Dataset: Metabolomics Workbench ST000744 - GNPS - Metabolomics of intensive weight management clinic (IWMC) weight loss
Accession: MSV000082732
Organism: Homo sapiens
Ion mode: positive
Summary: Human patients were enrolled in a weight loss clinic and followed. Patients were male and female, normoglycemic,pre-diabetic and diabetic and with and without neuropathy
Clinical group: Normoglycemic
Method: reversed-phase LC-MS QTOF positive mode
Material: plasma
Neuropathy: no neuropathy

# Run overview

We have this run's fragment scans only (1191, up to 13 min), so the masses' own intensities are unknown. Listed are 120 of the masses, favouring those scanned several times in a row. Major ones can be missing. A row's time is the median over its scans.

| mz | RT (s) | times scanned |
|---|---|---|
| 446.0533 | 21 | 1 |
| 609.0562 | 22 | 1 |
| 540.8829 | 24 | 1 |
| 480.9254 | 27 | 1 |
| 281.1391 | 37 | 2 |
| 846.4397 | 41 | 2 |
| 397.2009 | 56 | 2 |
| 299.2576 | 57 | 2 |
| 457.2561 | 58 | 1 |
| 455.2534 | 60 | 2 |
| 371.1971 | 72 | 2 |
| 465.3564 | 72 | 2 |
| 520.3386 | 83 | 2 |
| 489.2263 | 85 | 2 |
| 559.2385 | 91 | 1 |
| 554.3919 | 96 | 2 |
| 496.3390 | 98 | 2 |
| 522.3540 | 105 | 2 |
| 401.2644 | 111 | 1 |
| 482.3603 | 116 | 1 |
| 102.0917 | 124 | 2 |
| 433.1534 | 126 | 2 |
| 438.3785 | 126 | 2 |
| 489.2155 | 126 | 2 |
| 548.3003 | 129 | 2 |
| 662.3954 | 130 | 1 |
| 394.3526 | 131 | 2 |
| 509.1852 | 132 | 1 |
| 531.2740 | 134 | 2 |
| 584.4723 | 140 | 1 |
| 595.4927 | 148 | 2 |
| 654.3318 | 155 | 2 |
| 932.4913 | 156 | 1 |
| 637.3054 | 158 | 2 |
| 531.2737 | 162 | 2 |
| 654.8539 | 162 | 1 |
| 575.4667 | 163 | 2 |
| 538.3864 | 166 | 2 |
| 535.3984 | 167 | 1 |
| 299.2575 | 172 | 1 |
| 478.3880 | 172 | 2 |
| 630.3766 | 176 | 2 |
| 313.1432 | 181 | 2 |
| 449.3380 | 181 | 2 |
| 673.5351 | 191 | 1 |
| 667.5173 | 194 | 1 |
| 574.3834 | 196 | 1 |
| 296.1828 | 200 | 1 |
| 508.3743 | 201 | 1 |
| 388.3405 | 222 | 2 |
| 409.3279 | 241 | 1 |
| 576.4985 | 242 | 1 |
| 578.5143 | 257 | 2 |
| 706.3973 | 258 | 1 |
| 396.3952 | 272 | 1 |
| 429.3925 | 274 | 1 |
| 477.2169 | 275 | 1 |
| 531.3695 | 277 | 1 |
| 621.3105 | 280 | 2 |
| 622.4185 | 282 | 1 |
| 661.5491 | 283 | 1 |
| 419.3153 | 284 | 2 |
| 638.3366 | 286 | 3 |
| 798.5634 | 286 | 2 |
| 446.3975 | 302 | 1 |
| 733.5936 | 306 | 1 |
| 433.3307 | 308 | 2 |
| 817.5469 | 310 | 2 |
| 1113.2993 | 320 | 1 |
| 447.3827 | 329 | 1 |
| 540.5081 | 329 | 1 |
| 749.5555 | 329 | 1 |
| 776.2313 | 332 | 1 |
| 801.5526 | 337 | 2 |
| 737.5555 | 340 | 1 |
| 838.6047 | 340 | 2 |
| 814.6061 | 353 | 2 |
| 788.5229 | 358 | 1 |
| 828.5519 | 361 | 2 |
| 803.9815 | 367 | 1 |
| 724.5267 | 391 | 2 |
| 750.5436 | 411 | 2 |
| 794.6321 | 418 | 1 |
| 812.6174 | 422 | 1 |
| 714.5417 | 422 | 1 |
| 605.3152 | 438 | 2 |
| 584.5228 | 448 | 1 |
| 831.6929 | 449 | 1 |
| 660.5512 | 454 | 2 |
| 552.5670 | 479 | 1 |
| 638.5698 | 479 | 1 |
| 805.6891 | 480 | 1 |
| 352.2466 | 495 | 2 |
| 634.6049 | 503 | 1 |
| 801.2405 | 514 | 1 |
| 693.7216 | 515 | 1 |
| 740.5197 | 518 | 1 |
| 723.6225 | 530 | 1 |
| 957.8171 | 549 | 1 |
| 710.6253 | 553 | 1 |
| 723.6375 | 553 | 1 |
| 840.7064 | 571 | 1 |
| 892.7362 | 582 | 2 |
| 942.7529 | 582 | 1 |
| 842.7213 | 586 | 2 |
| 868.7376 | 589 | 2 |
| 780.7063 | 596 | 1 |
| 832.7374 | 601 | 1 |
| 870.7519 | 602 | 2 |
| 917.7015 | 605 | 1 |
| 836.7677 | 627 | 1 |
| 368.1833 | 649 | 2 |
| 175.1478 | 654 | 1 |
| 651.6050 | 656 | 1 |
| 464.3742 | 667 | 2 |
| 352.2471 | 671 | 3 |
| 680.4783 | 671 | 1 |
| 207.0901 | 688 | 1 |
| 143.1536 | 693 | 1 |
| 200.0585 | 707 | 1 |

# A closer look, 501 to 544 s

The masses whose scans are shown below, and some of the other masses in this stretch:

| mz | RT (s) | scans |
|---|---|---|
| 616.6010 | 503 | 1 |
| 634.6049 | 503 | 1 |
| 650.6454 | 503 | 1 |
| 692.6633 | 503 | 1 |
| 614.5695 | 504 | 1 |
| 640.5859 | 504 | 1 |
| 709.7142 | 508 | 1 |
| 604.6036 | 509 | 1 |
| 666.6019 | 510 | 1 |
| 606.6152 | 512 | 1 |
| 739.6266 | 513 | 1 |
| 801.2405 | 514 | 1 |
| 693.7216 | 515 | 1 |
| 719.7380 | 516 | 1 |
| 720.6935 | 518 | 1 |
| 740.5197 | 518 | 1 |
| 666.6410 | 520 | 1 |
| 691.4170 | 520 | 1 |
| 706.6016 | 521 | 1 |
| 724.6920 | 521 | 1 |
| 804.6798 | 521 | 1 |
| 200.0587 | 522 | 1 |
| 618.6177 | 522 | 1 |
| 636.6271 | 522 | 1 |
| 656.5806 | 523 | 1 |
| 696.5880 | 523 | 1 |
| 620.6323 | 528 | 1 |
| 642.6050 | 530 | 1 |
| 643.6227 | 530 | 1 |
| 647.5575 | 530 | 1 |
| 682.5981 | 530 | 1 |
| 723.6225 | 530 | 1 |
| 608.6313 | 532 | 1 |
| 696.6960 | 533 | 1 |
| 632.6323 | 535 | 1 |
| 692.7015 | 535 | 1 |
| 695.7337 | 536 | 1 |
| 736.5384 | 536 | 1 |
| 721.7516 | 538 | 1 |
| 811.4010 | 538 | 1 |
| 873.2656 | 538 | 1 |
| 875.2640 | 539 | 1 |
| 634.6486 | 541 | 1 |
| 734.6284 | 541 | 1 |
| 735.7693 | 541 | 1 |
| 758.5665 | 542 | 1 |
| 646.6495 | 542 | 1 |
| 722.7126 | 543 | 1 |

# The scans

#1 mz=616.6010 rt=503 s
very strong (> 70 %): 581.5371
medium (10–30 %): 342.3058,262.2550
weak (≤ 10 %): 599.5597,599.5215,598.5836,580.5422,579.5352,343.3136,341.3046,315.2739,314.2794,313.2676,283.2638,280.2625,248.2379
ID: Ion formula C41H78NO2+; adduct and structure open. A better scan would help confirm this. Much of the strong signal is not assigned to this ion.

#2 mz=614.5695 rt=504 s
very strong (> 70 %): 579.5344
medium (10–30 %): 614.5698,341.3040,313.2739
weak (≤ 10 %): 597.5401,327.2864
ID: Best ion formula, uncertain: C37H76NO5+.
Peak assignments: 313.2739 C19H37O3+ | 341.3040 C21H41O3+ | 579.5344 C37H71O4+ (H2O + NH3 lost) | 614.5698 C37H76NO5+ precursor

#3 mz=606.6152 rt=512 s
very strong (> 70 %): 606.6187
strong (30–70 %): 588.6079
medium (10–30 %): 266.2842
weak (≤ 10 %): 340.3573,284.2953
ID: Ion formula C40H80NO2+; adduct and structure open. Estimated probability 1.00. Class: Sphingolipids.
Peak assignments: 266.2842 C18H36N+ | 284.2953 C18H38NO+ | 340.3573 C22H46NO+ | 588.6079 C40H78NO+ (H2O lost) | 606.6187 C40H80NO2+ precursor

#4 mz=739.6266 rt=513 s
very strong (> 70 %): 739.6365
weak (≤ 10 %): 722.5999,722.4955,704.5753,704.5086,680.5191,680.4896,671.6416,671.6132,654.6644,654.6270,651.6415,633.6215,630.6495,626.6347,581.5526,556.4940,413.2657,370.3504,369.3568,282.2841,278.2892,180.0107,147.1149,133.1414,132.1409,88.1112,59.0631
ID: Neutral losses: NH3 to 722.5999. Low-mass fragments fit 88.1112 C5H14N+. No confident formula. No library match.

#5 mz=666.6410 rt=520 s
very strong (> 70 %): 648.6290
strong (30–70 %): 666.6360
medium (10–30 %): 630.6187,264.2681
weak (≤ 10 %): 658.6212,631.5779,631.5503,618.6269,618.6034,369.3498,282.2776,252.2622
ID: [M+H]+ of Cer 42:1;O3, C42H83NO4. Estimated probability 0.97.
Peak assignments: 264.2681 C18H34N+ | 282.2776 C18H36NO+ | 630.6187 C42H80NO2+ (2 H2O lost) | 648.6290 C42H82NO3+ (H2O lost) | 666.6360 C42H84NO4+ precursor

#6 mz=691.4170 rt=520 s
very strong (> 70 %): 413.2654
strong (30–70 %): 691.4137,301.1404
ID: Ion formula C40H60NaO8+; adduct and structure open. Estimated probability 0.94.
Peak assignments: 301.1404 C16H22NaO4+ | 413.2654 C24H38NaO4+ | 691.4137 C40H60NaO8+ precursor

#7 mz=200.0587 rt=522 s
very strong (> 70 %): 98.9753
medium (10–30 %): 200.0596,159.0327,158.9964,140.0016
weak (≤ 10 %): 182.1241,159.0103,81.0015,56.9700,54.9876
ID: Reads as calcium adduct ion (CaC7H14NO3+). Estimated probability 0.58.

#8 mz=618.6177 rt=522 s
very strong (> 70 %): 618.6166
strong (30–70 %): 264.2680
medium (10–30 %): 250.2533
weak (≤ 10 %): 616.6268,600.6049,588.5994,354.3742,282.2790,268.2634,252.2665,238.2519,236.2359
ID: Ion formula C41H80NO2+; adduct and structure open. Estimated probability 1.00. Class: Sphingolipids.
Peak assignments: 250.2533 C17H32N+ | 264.2680 C18H34N+ | 268.2634 C17H34NO+ | 282.2790 C18H36NO+ | 600.6049 C41H78NO+ (H2O lost) | 618.6166 C41H80NO2+ precursor

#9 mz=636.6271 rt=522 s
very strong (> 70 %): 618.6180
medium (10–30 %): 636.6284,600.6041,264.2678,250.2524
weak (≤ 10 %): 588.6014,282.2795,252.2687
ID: Ion formula C41H82NO3+; adduct and structure open. Estimated probability 1.00.
Peak assignments: 250.2524 C17H32N+ | 264.2678 C18H34N+ | 282.2795 C18H36NO+ | 600.6041 C41H78NO+ (2 H2O lost) | 618.6180 C41H80NO2+ (H2O lost) | 636.6284 C41H82NO3+ precursor

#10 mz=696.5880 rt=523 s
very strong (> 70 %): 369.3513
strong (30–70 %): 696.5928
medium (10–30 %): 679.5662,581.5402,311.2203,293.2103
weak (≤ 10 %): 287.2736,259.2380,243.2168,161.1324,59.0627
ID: Ion formula C45H78NO4+; adduct and structure open. Estimated probability 0.99.
Peak assignments: 293.2103 C18H29O3+ | 311.2203 C18H31O4+ | 369.3513 C27H45+ | 679.5662 C45H75O4+ (NH3 lost) | 696.5928 C45H78NO4+ precursor

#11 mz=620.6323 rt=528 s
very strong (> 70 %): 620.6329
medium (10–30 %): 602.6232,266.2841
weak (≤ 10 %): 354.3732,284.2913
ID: Ion formula C41H82NO2+; adduct and structure open. Estimated probability 1.00.
Peak assignments: 266.2841 C18H36N+ | 354.3732 C23H48NO+ | 602.6232 C41H80NO+ (H2O lost) | 620.6329 C41H82NO2+ precursor
Ranked candidates for C41H81NO2 [M+H]+: 21% CCCCCCCCCCCCCC=CC(O)C(C)NC(=O)CCCCCCCCCCCCCCCCCCCCCC (in silico) | 79% not listed

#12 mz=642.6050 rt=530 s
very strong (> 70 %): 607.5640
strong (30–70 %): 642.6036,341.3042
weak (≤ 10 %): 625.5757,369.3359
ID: [M+NH4]+ of DG 18:0_18:0, C39H76O5 (rule-based lipid annotation). The spectrum gives chain length, not branching or attachment site.
Peak assignments: 341.3042 C21H41O3+ | 607.5640 C39H75O4+ (H2O + NH3 lost) | 642.6036 C39H80NO5+ precursor

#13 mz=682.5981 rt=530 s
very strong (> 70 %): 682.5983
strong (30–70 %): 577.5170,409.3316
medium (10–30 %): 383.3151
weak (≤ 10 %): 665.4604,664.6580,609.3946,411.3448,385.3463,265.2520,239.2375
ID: Likely formula C41H76O6 ([M+NH4]+, ion C41H80NO6+). Estimated probability 0.99.
Peak assignments: 383.3151 C23H43O4+ | 409.3316 C25H45O4+ | 577.5170 C37H69O4+ | 682.5983 C41H80NO6+ precursor

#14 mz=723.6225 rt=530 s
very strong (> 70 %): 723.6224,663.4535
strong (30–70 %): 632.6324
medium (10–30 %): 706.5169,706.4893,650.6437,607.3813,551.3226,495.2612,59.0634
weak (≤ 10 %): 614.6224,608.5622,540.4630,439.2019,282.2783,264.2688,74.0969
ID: Best ion formula, uncertain: C43H83N2O6+. Another ion of the same compound would help confirm this.

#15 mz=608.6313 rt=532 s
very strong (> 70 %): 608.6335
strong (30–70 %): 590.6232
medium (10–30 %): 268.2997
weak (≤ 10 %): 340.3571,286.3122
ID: Likely formula C40H81NO2 ([M+H]+, ion C40H82NO2+). Estimated probability 1.00.
Peak assignments: 268.2997 C18H38N+ | 340.3571 C22H46NO+ | 590.6232 C40H80NO+ (H2O lost) | 608.6335 C40H82NO2+ precursor

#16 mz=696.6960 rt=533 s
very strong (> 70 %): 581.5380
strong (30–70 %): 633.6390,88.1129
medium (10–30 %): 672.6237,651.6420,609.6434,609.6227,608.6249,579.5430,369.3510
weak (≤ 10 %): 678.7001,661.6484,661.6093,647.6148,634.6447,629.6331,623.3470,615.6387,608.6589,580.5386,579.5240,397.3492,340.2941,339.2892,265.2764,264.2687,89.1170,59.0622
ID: Reads as inorganic or metal-containing ion. Estimated probability 0.80.

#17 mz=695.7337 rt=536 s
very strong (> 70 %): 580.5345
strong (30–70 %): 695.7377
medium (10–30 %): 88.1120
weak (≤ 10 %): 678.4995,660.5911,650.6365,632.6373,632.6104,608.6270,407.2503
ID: Reads as inorganic or metal-containing ion. Estimated probability 0.80.

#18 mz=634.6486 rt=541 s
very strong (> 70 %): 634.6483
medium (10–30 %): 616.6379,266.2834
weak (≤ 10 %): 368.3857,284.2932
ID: Ion formula C42H84NO2+; adduct and structure open. Estimated probability 1.00.
Peak assignments: 266.2834 C18H36N+ | 284.2932 C18H38NO+ | 616.6379 C42H82NO+ (H2O lost) | 634.6483 C42H84NO2+ precursor

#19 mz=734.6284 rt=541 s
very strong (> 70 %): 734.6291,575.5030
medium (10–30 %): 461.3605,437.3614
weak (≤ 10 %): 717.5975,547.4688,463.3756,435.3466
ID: triacylglycerol; TG 42:3; C45H80O6; [M+NH4]+.
Peak assignments: 435.3466 C27H47O4+ | 437.3614 C27H49O4+ | 461.3605 C29H49O4+ | 463.3756 C29H51O4+ | 547.4688 C35H63O4+ | 575.5030 C37H67O4+ | 734.6291 C45H84NO6+ precursor

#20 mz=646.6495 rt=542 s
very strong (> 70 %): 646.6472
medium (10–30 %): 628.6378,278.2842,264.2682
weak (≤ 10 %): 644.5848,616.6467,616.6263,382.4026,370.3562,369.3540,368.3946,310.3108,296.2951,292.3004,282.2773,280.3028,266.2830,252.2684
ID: Ion formula C43H84NO2+; adduct and structure open. Estimated probability 0.99.
Peak assignments: 252.2684 C17H34N+ | 264.2682 C18H34N+ | 266.2830 C18H36N+ | 278.2842 C19H36N+ | 282.2773 C18H36NO+ | 292.3004 C20H38N+ | 296.2951 C19H38NO+ | 628.6378 C43H82NO+ (H2O lost) | 646.6472 C43H84NO2+ precursor

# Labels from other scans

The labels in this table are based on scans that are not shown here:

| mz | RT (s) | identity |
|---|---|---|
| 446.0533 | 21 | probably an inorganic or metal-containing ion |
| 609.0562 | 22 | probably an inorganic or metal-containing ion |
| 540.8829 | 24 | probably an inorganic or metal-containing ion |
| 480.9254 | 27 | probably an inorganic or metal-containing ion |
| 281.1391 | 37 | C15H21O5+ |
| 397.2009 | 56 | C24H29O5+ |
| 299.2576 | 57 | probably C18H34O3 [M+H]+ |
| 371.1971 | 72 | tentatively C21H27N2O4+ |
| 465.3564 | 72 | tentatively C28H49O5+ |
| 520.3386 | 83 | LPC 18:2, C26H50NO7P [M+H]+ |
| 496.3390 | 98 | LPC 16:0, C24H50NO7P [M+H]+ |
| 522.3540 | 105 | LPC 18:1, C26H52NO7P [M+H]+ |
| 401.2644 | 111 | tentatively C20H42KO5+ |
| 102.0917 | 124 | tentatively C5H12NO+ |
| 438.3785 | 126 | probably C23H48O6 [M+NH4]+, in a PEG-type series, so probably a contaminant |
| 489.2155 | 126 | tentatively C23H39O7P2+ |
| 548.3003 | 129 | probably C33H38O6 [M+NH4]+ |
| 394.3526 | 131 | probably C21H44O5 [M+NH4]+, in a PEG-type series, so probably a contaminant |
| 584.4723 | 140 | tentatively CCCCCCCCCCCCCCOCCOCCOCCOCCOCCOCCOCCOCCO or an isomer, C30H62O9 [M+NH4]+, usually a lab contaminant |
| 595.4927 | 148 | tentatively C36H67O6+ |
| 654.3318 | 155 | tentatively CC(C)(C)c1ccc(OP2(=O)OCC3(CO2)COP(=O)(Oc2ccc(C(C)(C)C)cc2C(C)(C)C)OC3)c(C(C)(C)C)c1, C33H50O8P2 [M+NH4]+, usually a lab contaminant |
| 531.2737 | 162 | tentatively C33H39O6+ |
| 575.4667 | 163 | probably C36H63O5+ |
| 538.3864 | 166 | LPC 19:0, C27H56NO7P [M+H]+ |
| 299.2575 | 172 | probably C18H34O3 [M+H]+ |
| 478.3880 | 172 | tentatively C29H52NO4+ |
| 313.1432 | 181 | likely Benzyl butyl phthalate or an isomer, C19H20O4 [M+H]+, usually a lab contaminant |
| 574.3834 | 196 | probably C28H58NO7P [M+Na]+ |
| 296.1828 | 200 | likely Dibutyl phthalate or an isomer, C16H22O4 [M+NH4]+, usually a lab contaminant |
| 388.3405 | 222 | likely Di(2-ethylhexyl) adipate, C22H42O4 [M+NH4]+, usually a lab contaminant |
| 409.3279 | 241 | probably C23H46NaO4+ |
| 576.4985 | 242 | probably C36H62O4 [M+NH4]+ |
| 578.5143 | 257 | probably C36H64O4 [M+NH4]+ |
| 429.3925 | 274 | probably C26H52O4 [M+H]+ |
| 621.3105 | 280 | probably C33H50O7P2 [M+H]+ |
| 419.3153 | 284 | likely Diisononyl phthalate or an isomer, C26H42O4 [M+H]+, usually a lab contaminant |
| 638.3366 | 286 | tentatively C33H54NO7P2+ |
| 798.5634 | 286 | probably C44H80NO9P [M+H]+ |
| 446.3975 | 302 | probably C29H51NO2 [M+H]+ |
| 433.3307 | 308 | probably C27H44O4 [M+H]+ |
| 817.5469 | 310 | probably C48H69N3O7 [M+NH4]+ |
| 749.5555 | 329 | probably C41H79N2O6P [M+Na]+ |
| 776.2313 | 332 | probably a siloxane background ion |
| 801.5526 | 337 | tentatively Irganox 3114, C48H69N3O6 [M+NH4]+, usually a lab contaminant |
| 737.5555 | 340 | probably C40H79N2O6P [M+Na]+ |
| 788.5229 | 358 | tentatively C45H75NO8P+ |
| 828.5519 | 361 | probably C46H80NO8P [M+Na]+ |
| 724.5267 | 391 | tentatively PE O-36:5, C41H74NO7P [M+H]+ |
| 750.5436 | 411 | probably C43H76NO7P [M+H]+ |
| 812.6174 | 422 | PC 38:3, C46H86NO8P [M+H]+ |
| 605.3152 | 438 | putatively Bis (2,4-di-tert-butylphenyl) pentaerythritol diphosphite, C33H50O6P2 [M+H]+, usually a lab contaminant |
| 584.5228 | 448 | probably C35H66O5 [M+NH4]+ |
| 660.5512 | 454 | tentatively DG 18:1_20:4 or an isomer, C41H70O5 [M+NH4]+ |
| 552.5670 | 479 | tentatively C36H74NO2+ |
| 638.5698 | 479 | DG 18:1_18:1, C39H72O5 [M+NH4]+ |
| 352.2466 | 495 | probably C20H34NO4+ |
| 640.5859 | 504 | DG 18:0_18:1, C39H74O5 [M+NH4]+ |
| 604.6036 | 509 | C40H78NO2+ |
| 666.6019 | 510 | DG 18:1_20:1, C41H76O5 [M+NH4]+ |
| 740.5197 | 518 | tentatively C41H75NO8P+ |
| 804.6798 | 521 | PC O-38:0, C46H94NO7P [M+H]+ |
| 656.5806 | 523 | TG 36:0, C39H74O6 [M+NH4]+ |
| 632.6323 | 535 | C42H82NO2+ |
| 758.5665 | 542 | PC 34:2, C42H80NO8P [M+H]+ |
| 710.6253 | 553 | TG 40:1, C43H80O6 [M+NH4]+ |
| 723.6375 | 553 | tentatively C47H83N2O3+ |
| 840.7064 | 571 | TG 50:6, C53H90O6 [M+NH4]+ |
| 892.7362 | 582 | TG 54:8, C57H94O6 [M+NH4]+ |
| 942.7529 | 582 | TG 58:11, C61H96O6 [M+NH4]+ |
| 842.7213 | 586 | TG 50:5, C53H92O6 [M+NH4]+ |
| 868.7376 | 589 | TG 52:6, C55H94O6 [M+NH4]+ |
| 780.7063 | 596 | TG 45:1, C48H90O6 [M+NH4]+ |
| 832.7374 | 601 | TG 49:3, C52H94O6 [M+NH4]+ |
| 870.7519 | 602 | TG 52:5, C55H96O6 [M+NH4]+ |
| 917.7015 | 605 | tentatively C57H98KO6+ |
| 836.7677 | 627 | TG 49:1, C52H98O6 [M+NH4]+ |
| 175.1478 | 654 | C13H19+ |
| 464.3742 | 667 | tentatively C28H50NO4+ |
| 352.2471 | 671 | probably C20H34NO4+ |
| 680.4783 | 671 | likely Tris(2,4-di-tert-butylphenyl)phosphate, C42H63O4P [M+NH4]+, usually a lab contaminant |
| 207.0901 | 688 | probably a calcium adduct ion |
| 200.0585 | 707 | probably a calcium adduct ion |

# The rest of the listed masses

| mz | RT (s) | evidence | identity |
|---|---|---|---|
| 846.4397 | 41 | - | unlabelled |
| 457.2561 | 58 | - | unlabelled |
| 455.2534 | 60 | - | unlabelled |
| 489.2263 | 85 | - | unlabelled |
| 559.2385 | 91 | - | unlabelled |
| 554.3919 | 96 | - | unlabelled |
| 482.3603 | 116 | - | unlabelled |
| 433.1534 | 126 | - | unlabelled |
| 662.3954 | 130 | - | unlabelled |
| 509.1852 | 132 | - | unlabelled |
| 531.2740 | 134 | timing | probably [M+H]+ of the molecule that gives 548.3003 (C33H38O6) |
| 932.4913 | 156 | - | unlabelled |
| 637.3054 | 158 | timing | probably [M+H]+ of the molecule that gives 654.3318 (C33H50O8P2), usually a lab contaminant |
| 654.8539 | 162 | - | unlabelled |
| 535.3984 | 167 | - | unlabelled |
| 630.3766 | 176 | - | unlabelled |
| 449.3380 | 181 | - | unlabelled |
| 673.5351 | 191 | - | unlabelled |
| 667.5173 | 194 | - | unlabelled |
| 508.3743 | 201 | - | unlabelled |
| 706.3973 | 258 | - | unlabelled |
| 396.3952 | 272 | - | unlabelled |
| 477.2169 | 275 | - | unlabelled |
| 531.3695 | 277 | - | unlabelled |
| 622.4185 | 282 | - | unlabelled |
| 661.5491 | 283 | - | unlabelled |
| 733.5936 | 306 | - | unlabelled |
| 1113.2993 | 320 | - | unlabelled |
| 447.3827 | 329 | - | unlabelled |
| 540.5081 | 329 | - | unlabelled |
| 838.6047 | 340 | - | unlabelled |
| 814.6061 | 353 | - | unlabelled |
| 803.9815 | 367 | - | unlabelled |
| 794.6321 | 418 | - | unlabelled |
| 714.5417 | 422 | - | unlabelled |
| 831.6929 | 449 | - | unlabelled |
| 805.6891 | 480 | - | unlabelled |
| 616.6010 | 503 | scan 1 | probably C41H78NO2+ (the spectrum may be mixed) |
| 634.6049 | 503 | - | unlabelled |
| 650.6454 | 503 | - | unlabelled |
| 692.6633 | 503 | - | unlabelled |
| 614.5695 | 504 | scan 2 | tentatively C37H76NO5+ |
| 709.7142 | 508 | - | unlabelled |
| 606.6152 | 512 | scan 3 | C40H80NO2+ |
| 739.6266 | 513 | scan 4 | unlabelled |
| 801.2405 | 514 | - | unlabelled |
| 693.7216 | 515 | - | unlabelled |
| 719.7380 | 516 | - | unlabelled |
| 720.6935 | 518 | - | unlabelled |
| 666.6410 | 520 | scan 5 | Cer 42:1;O3, C42H83NO4 [M+H]+ |
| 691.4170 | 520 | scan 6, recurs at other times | C40H60NaO8+ (perhaps background, or a peak's tail) |
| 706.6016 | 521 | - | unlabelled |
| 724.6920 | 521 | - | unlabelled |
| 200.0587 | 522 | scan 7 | probably a calcium adduct ion |
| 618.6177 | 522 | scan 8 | C41H80NO2+ |
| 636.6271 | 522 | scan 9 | C41H82NO3+ |
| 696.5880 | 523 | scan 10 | C45H78NO4+ |
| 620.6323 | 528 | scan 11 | C41H82NO2+ |
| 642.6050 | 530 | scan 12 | DG 18:0_18:0, C39H76O5 [M+NH4]+ |
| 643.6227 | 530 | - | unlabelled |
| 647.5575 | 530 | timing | probably [M+Na]+ of the molecule that gives 642.6050 (DG 18:0_18:0) |
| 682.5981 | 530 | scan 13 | probably C41H76O6 [M+NH4]+ |
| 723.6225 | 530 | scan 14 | tentatively C43H83N2O6+ |
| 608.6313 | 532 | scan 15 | probably C40H81NO2 [M+H]+ |
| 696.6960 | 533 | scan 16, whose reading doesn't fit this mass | unlabelled |
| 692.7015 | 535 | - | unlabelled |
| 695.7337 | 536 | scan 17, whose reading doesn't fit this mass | unlabelled |
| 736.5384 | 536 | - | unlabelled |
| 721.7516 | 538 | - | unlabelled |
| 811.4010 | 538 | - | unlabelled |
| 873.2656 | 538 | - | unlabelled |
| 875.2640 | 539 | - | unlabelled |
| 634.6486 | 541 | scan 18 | C42H84NO2+ |
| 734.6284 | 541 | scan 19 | TG 42:3, C45H80O6 [M+NH4]+ |
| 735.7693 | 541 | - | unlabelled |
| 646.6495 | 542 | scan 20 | C43H84NO2+ |
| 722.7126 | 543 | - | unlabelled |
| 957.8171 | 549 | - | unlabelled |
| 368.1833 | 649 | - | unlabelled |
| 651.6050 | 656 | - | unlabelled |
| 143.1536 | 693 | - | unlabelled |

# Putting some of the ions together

- At 129 s, 2 masses probably come from one molecule, C33H38O6: 548.3003 [M+NH4]+ and 531.2740 [M+H]+.
- At 155 s, 2 masses probably come from one molecule, tentatively CC(C)(C)c1ccc(OP2(=O)OCC3(CO2)COP(=O)(Oc2ccc(C(C)(C)C)cc2C(C)(C)C)OC3)c(C(C)(C)C)c1 (C33H50O8P2), usually a lab contaminant: 654.3318 [M+NH4]+ and 637.3054 [M+H]+.
- At 530 s, 2 masses probably come from one molecule, DG 18:0_18:0 (C39H76O5): 642.6050 [M+NH4]+ and 647.5575 [M+Na]+.